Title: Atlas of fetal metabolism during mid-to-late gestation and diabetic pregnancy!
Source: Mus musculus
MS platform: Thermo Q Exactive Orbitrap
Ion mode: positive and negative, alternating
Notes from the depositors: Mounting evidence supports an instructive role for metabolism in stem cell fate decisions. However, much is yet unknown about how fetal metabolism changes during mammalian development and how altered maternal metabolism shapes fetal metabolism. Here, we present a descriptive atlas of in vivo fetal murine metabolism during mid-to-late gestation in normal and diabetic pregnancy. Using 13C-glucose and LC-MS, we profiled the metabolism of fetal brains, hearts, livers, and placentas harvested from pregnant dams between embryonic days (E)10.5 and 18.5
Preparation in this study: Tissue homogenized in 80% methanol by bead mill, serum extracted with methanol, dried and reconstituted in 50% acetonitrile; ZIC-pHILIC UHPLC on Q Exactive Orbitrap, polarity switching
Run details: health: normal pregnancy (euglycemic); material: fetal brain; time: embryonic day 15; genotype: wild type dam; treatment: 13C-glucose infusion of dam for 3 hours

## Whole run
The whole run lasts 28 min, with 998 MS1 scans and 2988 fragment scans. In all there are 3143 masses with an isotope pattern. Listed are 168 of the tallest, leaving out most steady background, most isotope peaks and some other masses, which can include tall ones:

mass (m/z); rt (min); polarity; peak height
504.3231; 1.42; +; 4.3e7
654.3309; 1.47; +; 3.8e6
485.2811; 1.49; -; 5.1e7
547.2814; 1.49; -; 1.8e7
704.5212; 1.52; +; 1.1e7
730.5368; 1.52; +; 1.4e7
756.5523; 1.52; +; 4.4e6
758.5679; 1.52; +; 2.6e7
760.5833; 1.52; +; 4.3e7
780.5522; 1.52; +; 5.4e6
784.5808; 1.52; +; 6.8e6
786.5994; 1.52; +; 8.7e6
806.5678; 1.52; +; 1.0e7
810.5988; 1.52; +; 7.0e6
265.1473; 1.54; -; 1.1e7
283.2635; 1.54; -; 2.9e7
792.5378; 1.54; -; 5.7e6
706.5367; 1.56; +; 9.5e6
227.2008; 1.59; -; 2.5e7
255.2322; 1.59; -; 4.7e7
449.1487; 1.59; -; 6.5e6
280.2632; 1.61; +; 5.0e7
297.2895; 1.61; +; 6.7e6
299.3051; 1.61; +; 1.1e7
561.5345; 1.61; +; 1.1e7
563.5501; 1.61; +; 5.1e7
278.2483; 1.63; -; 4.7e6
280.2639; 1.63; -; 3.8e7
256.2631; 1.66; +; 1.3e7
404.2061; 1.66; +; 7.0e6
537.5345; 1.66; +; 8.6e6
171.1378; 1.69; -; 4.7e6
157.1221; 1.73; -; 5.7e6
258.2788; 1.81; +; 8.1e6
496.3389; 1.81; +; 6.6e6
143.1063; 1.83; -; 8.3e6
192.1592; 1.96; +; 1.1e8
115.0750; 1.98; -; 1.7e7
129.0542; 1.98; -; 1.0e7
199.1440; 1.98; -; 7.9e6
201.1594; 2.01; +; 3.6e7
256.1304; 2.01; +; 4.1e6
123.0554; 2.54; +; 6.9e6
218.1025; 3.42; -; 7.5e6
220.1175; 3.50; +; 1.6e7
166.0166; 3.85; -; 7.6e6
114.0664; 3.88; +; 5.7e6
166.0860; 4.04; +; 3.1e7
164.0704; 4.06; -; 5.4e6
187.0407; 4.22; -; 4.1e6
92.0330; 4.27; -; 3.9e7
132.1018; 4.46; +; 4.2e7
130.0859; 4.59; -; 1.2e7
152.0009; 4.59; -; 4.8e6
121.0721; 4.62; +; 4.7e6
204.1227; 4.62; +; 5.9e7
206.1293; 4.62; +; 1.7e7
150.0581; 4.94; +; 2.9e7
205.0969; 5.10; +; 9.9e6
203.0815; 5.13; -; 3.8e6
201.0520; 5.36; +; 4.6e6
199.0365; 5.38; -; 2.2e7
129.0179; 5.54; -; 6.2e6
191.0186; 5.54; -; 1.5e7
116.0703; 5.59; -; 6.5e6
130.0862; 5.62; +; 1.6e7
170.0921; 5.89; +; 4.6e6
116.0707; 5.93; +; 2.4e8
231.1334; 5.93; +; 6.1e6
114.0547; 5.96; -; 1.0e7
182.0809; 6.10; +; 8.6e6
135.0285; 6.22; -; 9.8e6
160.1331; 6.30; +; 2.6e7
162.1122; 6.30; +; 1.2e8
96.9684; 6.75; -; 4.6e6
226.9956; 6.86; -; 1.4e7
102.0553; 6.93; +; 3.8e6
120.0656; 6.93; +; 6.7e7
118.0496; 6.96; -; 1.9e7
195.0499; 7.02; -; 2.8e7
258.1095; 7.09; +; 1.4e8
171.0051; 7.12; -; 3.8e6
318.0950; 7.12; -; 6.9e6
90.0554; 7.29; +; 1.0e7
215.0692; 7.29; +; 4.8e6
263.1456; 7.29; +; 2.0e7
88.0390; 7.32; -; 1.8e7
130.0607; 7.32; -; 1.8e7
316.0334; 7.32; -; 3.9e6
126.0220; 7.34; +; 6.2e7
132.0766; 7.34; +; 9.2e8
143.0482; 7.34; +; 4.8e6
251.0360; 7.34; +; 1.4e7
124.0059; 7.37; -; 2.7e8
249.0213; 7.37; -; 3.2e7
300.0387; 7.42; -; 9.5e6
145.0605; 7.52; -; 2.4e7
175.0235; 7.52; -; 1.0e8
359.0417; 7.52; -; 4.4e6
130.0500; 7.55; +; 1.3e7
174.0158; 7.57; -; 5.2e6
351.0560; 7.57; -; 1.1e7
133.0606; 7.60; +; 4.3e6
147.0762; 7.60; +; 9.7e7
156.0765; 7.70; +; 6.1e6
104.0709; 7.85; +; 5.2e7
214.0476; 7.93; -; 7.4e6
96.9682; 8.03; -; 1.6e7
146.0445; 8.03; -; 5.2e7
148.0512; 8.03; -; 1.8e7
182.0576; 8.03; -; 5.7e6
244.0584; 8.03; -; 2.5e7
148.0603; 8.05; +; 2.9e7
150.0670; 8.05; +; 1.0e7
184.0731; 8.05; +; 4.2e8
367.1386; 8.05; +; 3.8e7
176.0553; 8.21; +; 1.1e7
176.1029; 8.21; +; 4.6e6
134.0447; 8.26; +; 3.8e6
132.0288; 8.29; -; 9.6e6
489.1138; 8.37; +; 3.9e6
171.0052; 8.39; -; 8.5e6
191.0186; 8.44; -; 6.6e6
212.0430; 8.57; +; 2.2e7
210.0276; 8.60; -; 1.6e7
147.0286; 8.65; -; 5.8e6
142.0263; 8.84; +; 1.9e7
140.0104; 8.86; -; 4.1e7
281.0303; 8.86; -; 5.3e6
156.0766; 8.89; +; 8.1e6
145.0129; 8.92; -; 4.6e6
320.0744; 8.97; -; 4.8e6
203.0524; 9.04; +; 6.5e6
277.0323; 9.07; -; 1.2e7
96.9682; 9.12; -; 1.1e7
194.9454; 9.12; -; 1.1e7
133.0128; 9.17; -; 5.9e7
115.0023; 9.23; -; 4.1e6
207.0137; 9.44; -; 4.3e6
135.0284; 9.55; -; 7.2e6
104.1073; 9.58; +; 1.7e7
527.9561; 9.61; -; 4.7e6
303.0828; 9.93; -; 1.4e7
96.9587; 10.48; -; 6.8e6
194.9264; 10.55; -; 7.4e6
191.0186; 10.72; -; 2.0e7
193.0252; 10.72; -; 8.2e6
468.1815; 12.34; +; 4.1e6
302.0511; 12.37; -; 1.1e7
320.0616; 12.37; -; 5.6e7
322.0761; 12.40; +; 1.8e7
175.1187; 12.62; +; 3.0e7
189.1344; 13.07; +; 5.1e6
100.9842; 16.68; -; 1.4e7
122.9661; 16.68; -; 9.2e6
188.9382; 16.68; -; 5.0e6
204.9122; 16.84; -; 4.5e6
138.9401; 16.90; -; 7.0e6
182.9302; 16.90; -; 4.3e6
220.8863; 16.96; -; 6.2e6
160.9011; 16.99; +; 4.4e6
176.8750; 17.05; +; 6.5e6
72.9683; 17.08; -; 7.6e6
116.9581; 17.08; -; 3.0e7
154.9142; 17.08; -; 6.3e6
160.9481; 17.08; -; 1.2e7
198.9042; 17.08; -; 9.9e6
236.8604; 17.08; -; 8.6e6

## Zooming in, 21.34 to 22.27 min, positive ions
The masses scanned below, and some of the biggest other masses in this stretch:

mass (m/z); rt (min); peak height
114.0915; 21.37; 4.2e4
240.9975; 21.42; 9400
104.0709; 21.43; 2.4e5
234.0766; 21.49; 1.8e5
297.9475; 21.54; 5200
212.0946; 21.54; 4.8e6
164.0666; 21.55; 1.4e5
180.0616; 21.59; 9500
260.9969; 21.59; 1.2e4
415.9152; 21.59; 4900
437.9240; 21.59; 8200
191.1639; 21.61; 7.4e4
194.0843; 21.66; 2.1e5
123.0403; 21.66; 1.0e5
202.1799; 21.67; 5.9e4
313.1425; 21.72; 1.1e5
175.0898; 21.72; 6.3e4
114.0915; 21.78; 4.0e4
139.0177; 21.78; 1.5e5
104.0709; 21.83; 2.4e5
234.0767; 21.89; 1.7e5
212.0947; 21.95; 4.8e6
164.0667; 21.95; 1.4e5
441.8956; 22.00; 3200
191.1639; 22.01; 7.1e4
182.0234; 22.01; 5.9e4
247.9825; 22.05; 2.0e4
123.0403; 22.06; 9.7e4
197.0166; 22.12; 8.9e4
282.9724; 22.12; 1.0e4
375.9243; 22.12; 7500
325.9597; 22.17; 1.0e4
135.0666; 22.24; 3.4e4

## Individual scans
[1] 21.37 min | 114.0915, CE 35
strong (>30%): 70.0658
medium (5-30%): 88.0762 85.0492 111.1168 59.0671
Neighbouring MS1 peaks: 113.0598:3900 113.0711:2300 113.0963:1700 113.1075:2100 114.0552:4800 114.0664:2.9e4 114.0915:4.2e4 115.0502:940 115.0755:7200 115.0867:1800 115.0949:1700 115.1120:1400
C6H12NO+; most likely C6H11NO as [M+H]+. No structure assigned.
Structure candidates for C6H11NO [M+H]+, most likely first: 2,4,5-trimethyl-2,5-dihydro-1,3-oxazole, CC1=NC(C)OC1C (14%); none of these (86%)
Assigned peaks: m/z 70.0658 C4H8N+ loss of C2H4O; m/z 88.0762 C4H10NO+ loss of C2H2

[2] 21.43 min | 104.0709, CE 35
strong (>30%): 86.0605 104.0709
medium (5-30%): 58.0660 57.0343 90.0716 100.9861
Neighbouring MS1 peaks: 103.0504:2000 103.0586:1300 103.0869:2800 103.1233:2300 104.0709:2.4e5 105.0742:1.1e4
Tentatively 3-aminoisobutanoic acid, CC(CN)C(=O)O (C4H9NO2, [M+H]+).
Structure candidates for C4H9NO2 [M+H]+, most likely first: 3-aminoisobutanoic acid, CC(CN)C(=O)O (62%); none of these (38%)
Assigned peaks: m/z 57.0343 C3H5O+ loss of CH5NO; m/z 58.0660 C3H8N+ loss of CH2O2; m/z 86.0605 C4H8NO+ loss of H2O; m/z 104.0709 precursor

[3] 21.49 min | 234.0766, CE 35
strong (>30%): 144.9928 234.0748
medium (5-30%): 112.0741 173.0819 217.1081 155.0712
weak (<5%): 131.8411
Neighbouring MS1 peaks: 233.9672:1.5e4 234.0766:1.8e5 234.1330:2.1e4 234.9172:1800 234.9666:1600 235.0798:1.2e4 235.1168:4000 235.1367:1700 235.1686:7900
Tentatively C[N+](C)(CCO)CCCS(=O)(=O)[O-] (C7H17NO4S, [M+Na]+).
Structure candidates for C7H17NO4S [M+Na]+, most likely first: C[N+](C)(CCO)CCCS(=O)(=O)[O-] (59%); none of these (41%)
Assigned peaks: m/z 112.0741 C4H11NNaO+ loss of C3H6O3S; m/z 144.9928 C3H6NaO3S+ loss of C4H11NO; m/z 234.0748 precursor

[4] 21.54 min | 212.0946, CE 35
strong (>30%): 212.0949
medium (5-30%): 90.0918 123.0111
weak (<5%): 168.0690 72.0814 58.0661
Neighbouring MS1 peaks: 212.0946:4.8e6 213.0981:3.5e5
The ion is C7H18NO4S+.
Assigned peaks: m/z 58.0661 C3H8N+ loss of C4H10O4S; m/z 72.0814 C4H10N+ loss of C3H8O4S; m/z 90.0918 C4H12NO+ loss of C3H6O3S; m/z 123.0111 C3H7O3S+ loss of C4H11NO; m/z 168.0690 C5H14NO3S+ loss of C2H4O; m/z 212.0949 precursor

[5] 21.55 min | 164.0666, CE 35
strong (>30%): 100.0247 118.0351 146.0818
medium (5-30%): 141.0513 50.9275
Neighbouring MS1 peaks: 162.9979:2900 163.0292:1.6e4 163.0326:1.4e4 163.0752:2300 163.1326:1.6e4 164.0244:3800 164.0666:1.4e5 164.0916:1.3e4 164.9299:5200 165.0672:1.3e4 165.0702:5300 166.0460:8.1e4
Probably not a sample metabolite as such: magnesium adduct ion, MgC6H10N3O+.

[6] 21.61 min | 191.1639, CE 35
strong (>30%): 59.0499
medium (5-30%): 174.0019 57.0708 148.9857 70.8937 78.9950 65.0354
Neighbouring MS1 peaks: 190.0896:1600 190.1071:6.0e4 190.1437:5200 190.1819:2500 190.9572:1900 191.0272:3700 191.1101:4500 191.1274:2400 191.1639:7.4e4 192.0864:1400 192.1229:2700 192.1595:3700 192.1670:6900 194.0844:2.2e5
C10H23O3+; most likely C10H22O3 as [M+H]+. No structure assigned. This scan alone may not settle the call.
Assigned peaks: m/z 57.0708 C4H9+ loss of C6H14O3; m/z 59.0499 C3H7O+ loss of C7H16O2

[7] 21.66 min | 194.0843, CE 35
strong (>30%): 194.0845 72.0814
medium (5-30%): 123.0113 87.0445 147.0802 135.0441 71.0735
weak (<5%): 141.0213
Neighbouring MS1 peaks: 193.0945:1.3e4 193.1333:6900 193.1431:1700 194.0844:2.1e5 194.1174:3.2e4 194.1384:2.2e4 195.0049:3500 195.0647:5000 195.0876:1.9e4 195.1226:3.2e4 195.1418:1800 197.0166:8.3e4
Best ion formula, uncertain: C7H16NO3S+.
Assigned peaks: m/z 72.0814 C4H10N+ loss of C3H6O3S; m/z 87.0445 C4H7O2+ loss of C3H9NOS; m/z 123.0113 C3H7O3S+ loss of C4H9N; m/z 194.0845 precursor

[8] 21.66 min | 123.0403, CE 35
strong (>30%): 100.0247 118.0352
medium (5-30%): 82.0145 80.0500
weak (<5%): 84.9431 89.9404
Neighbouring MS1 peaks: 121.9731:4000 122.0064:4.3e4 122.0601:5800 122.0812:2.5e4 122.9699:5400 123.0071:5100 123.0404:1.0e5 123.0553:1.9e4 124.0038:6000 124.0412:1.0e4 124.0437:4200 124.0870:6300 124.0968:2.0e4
Probably not a sample metabolite as such: magnesium adduct ion, MgC4H7N2O+.

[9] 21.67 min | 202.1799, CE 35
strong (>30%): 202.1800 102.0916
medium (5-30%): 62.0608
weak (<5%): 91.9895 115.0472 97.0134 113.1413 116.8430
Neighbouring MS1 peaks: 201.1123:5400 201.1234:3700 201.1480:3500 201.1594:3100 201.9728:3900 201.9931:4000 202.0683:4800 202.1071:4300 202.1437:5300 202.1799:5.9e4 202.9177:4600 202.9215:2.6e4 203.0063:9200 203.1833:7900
[M+H]+ of C11H23NO2, probably 4-Hydroxy-1-(2-hydroxyethyl)-2,2,6,6-tetramethylpiperidine, CC1(C)CC(O)CC(C)(C)N1CCO.
Structure candidates for C11H23NO2 [M+H]+, most likely first: 4-Hydroxy-1-(2-hydroxyethyl)-2,2,6,6-tetramethylpiperidine, CC1(C)CC(O)CC(C)(C)N1CCO (75%); 1-(methoxymethyl)-2,2,6,6-tetramethylpiperidin-4-ol, COCN1C(C)(C)CC(O)CC1(C)C (3%); none of these (22%)
Assigned peaks: m/z 62.0608 C2H8NO+ loss of C9H16O; m/z 102.0916 C5H12NO+ loss of C6H12O; m/z 202.1800 precursor

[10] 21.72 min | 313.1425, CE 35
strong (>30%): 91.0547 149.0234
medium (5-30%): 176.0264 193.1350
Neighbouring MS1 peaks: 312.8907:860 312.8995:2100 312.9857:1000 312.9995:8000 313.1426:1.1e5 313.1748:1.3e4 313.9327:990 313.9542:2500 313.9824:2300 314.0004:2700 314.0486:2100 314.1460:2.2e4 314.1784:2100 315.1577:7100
[M+H]+ of C19H20O4; probably Benzyl butyl phthalate, CCCCOC(=O)c1ccccc1C(=O)OCc1ccccc1 or a near isomer. Likely class: Benzene and substituted derivatives.
Assigned peaks: m/z 91.0547 C7H7+; m/z 149.0234 C8H5O3+ loss of C11H16O

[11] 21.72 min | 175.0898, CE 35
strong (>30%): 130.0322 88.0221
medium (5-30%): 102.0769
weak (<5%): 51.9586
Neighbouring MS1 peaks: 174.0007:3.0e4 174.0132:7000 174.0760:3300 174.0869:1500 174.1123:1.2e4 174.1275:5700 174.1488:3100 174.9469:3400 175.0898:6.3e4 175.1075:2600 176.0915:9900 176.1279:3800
C7H15N2OS+; most likely C7H14N2OS as [M+H]+. No structure assigned.
Assigned peaks: m/z 88.0221 C3H6NS+ loss of C4H9NO; m/z 130.0322 C5H8NOS+ loss of C2H7N

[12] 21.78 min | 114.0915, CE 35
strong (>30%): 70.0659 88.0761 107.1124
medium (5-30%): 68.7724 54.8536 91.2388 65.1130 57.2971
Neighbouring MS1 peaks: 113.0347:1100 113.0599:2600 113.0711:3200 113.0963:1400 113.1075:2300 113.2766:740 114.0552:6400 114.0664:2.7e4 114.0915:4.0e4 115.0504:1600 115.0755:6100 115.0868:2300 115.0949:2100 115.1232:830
C6H12NO+; most likely C6H11NO as [M+H]+. No structure assigned.

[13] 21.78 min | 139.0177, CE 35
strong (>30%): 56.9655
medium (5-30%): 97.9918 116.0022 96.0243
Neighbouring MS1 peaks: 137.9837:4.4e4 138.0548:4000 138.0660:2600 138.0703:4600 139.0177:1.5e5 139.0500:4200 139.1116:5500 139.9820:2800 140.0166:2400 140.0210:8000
Probably not a sample metabolite as such: calcium adduct ion, CaC4H7N2O+. This scan alone may not settle the call.

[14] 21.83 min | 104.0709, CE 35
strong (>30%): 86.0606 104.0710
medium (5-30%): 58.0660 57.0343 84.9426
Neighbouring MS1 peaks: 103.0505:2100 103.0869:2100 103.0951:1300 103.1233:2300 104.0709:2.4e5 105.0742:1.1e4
Tentatively 3-aminoisobutanoic acid, CC(CN)C(=O)O (C4H9NO2, [M+H]+).
Structure candidates for C4H9NO2 [M+H]+, most likely first: 3-aminoisobutanoic acid, CC(CN)C(=O)O (62%); none of these (38%)
Assigned peaks: m/z 57.0343 C3H5O+ loss of CH5NO; m/z 58.0660 C3H8N+ loss of CH2O2; m/z 86.0606 C4H8NO+ loss of H2O; m/z 104.0710 precursor

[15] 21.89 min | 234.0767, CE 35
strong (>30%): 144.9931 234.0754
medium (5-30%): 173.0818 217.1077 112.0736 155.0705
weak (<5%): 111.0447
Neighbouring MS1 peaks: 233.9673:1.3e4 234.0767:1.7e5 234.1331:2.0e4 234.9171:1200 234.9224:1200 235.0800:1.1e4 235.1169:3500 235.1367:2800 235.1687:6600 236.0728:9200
Tentatively C[N+](C)(CCO)CCCS(=O)(=O)[O-] (C7H17NO4S, [M+Na]+).
Structure candidates for C7H17NO4S [M+Na]+, most likely first: C[N+](C)(CCO)CCCS(=O)(=O)[O-] (59%); none of these (41%)
Assigned peaks: m/z 111.0447 C6H7O2+; m/z 112.0736 C4H11NNaO+ loss of C3H6O3S; m/z 144.9931 C3H6NaO3S+ loss of C4H11NO; m/z 234.0754 precursor

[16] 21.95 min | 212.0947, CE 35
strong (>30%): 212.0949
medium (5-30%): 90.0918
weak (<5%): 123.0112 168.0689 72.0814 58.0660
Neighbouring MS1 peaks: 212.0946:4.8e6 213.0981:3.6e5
The ion is C7H18NO4S+. Likely class: Organic sulfonic acids and derivatives.
Assigned peaks: m/z 58.0660 C3H8N+ loss of C4H10O4S; m/z 72.0814 C4H10N+ loss of C3H8O4S; m/z 90.0918 C4H12NO+ loss of C3H6O3S; m/z 123.0112 C3H7O3S+ loss of C4H11NO; m/z 168.0689 C5H14NO3S+ loss of C2H4O; m/z 212.0949 precursor

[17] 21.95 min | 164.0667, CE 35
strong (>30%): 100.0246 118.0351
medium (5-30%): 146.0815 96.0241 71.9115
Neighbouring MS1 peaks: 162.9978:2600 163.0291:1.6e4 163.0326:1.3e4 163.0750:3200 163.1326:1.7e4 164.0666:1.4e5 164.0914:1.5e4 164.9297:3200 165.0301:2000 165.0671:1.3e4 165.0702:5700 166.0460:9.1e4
Probably not a sample metabolite as such: magnesium adduct ion, MgC6H10N3O+.

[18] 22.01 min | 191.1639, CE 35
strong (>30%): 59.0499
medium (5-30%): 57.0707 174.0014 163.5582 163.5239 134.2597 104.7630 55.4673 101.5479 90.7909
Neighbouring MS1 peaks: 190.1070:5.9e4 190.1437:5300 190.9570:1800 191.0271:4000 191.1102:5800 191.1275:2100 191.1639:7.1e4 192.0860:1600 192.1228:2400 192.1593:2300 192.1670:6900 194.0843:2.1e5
C10H23O3+; most likely C10H22O3 as [M+H]+. No structure assigned. Some main peaks are unassigned, so the spectrum may be mixed.

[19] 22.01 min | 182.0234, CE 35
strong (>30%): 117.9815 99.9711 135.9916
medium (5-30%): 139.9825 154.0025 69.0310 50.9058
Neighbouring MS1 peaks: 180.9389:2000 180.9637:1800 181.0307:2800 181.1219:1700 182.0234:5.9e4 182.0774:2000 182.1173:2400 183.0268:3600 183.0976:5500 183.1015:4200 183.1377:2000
Likely inorganic or metal-containing ion.

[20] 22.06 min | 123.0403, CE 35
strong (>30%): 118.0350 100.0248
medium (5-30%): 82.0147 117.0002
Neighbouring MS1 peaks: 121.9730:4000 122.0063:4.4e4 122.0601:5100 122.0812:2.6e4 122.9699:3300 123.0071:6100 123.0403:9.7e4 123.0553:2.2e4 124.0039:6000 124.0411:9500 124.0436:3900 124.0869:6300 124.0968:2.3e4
Probably not a sample metabolite as such: magnesium adduct ion, MgC4H7N2O+.

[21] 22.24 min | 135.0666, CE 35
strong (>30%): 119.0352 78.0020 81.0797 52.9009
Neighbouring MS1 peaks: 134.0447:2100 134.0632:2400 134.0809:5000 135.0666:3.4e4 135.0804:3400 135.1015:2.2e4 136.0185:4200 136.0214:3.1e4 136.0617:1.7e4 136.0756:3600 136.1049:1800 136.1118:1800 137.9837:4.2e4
Best ion formula, uncertain: C6H7N4+. Some main peaks are unassigned, so the spectrum may be mixed.

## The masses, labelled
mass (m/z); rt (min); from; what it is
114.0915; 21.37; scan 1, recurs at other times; probably C6H11NO [M+H]+ (perhaps background, or a peak's tail)
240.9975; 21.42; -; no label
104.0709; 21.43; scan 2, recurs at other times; tentatively 3-aminoisobutanoic acid, C4H9NO2 [M+H]+ (perhaps background, or a peak's tail)
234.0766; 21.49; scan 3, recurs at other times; tentatively C[N+](C)(CCO)CCCS(=O)(=O)[O-], C7H17NO4S [M+Na]+, usually a lab contaminant (perhaps background, or a peak's tail)
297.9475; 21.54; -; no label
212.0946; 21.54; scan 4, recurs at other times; C7H18NO4S+ (perhaps background, or a peak's tail)
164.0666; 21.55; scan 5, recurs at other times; probably a magnesium adduct ion (perhaps background, or a peak's tail)
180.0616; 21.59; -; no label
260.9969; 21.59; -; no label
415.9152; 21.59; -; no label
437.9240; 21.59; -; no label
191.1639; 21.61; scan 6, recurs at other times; probably C10H22O3 [M+H]+ (perhaps background, or a peak's tail)
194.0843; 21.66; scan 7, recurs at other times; tentatively C7H16NO3S+ (perhaps background, or a peak's tail)
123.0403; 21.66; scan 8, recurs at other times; probably a magnesium adduct ion (perhaps background, or a peak's tail)
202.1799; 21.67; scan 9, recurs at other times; likely 4-Hydroxy-1-(2-hydroxyethyl)-2,2,6,6-tetramethylpiperidine, C11H23NO2 [M+H]+, usually a lab contaminant (perhaps background, or a peak's tail)
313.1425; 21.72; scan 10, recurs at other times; likely Benzyl butyl phthalate or an isomer, C19H20O4 [M+H]+, usually a lab contaminant (perhaps background, or a peak's tail)
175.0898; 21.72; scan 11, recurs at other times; probably C7H14N2OS [M+H]+ (perhaps background, or a peak's tail)
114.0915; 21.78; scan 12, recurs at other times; probably C6H11NO [M+H]+ (perhaps background, or a peak's tail)
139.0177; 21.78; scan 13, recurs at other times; probably a calcium adduct ion (perhaps background, or a peak's tail)
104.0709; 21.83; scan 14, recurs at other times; tentatively 3-aminoisobutanoic acid, C4H9NO2 [M+H]+ (perhaps background, or a peak's tail)
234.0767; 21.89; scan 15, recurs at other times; tentatively C[N+](C)(CCO)CCCS(=O)(=O)[O-], C7H17NO4S [M+Na]+, usually a lab contaminant (perhaps background, or a peak's tail)
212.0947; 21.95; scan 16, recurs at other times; C7H18NO4S+ (perhaps background, or a peak's tail)
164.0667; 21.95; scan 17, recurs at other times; probably a magnesium adduct ion (perhaps background, or a peak's tail)
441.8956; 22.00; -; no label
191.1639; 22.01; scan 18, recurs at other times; probably C10H22O3 [M+H]+ (the spectrum may be mixed) (perhaps background, or a peak's tail)
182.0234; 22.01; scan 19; probably an inorganic or metal-containing ion
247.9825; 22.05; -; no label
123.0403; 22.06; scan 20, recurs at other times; probably a magnesium adduct ion (perhaps background, or a peak's tail)
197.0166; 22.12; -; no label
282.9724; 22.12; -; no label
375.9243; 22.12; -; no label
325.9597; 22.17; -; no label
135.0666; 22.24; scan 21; tentatively C6H7N4+ (the spectrum may be mixed)